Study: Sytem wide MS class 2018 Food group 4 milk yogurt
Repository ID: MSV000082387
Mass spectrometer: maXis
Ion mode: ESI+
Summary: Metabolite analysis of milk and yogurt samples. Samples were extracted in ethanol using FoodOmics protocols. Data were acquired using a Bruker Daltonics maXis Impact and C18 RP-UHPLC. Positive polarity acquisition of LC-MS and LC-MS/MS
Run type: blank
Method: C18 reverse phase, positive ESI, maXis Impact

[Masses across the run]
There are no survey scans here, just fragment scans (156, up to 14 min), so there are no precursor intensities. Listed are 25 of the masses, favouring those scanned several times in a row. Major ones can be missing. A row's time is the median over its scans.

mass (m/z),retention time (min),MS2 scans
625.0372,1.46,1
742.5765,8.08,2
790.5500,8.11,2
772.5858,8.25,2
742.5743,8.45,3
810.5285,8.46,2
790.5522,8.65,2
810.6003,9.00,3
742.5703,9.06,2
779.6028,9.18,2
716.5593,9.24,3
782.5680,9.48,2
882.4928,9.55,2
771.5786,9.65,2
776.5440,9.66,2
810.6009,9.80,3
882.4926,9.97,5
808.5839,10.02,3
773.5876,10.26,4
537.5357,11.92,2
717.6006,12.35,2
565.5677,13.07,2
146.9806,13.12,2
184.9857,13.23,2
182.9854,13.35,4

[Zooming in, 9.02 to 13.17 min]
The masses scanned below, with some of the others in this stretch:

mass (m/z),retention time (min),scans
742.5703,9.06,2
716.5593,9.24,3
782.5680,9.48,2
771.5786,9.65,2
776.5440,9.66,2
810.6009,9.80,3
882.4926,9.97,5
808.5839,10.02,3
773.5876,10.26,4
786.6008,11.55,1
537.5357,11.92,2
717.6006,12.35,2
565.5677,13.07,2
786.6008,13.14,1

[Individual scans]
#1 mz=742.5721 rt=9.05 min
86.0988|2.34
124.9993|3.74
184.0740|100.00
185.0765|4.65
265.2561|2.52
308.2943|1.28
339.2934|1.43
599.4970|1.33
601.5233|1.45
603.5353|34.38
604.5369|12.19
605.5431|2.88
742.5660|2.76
Lipid: PC O-34:3 (C42H80NO7P, [M+H]+).
Annotated peaks:
  m/z 742.5660 precursor
  m/z 603.5353 C39H71O4+ (C3H10NO3P lost)

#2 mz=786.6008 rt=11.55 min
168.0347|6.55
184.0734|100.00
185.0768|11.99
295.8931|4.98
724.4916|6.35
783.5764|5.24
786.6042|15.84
PC 36:2, C44H84NO8P, [M+H]+; phosphatidylcholine by its class-specific fragments.

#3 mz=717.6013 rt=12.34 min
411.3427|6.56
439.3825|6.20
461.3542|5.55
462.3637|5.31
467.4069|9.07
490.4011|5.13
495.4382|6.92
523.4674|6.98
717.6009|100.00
Likely formula C43H82O6 ([M+Na]+, ion C43H82NaO6+). Estimated probability 0.90. Likely class: Glycerolipids.
Annotated peaks:
  m/z 717.6009 precursor
  m/z 523.4674 C31H64NaO4+ (C12H18O2 lost)
  m/z 495.4382 C29H60NaO4+
  m/z 467.4069 C27H56NaO4+
  m/z 411.3427 C23H48NaO4+

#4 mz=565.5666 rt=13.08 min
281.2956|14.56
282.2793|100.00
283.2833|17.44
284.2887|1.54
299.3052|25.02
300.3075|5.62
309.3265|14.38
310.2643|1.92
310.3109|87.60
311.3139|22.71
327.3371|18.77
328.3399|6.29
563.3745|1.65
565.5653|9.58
Likely formula C36H72N2O2 ([M+H]+, ion C36H73N2O2+). Estimated probability 0.99.
Ranked candidates for C36H72N2O2 [M+H]+:
  N-[2-(hexadecanoylamino)ethyl]octadecanamide, CCCCCCCCCCCCCCCCCC(=O)NCCNC(=O)CCCCCCCCCCCCCCC (0.59)
  other (0.41)
Annotated peaks:
  m/z 565.5653 precursor
  m/z 327.3371 C20H43N2O+
  m/z 310.3109 C20H40NO+
  m/z 309.3265 C20H41N2+
  m/z 299.3052 C18H39N2O+
  m/z 282.2793 C18H36NO+
  m/z 281.2956 C18H37N2+

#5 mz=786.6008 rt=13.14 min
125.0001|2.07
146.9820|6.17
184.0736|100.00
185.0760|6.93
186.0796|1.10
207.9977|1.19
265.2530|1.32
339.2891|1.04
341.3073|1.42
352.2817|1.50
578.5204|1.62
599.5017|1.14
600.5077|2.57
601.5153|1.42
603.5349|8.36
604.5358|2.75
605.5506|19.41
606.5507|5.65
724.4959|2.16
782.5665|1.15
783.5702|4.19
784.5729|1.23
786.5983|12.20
Composition C44H85NO8P+; not identified further. Estimated probability 0.98.
Annotated peaks:
  m/z 786.5983 precursor
  m/z 605.5506 C39H73O4+ (C5H12NO4P lost)
  m/z 603.5349 C39H71O4+ (C5H14NO4P lost)

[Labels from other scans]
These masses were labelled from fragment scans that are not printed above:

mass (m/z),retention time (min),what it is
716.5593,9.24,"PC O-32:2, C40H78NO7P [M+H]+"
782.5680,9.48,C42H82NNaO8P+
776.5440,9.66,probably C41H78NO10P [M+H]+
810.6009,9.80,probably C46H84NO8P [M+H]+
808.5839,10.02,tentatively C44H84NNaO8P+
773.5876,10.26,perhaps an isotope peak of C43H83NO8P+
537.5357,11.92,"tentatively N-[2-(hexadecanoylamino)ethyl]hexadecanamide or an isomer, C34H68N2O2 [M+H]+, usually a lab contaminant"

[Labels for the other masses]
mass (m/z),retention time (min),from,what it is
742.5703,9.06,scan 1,"PC O-34:3, C42H80NO7P [M+H]+"
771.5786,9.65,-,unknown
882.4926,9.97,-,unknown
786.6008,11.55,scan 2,"PC 36:2, C44H84NO8P [M+H]+"
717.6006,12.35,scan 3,probably C43H82O6 [M+Na]+
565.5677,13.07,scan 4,probably C36H72N2O2 [M+H]+
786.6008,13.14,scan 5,C44H85NO8P+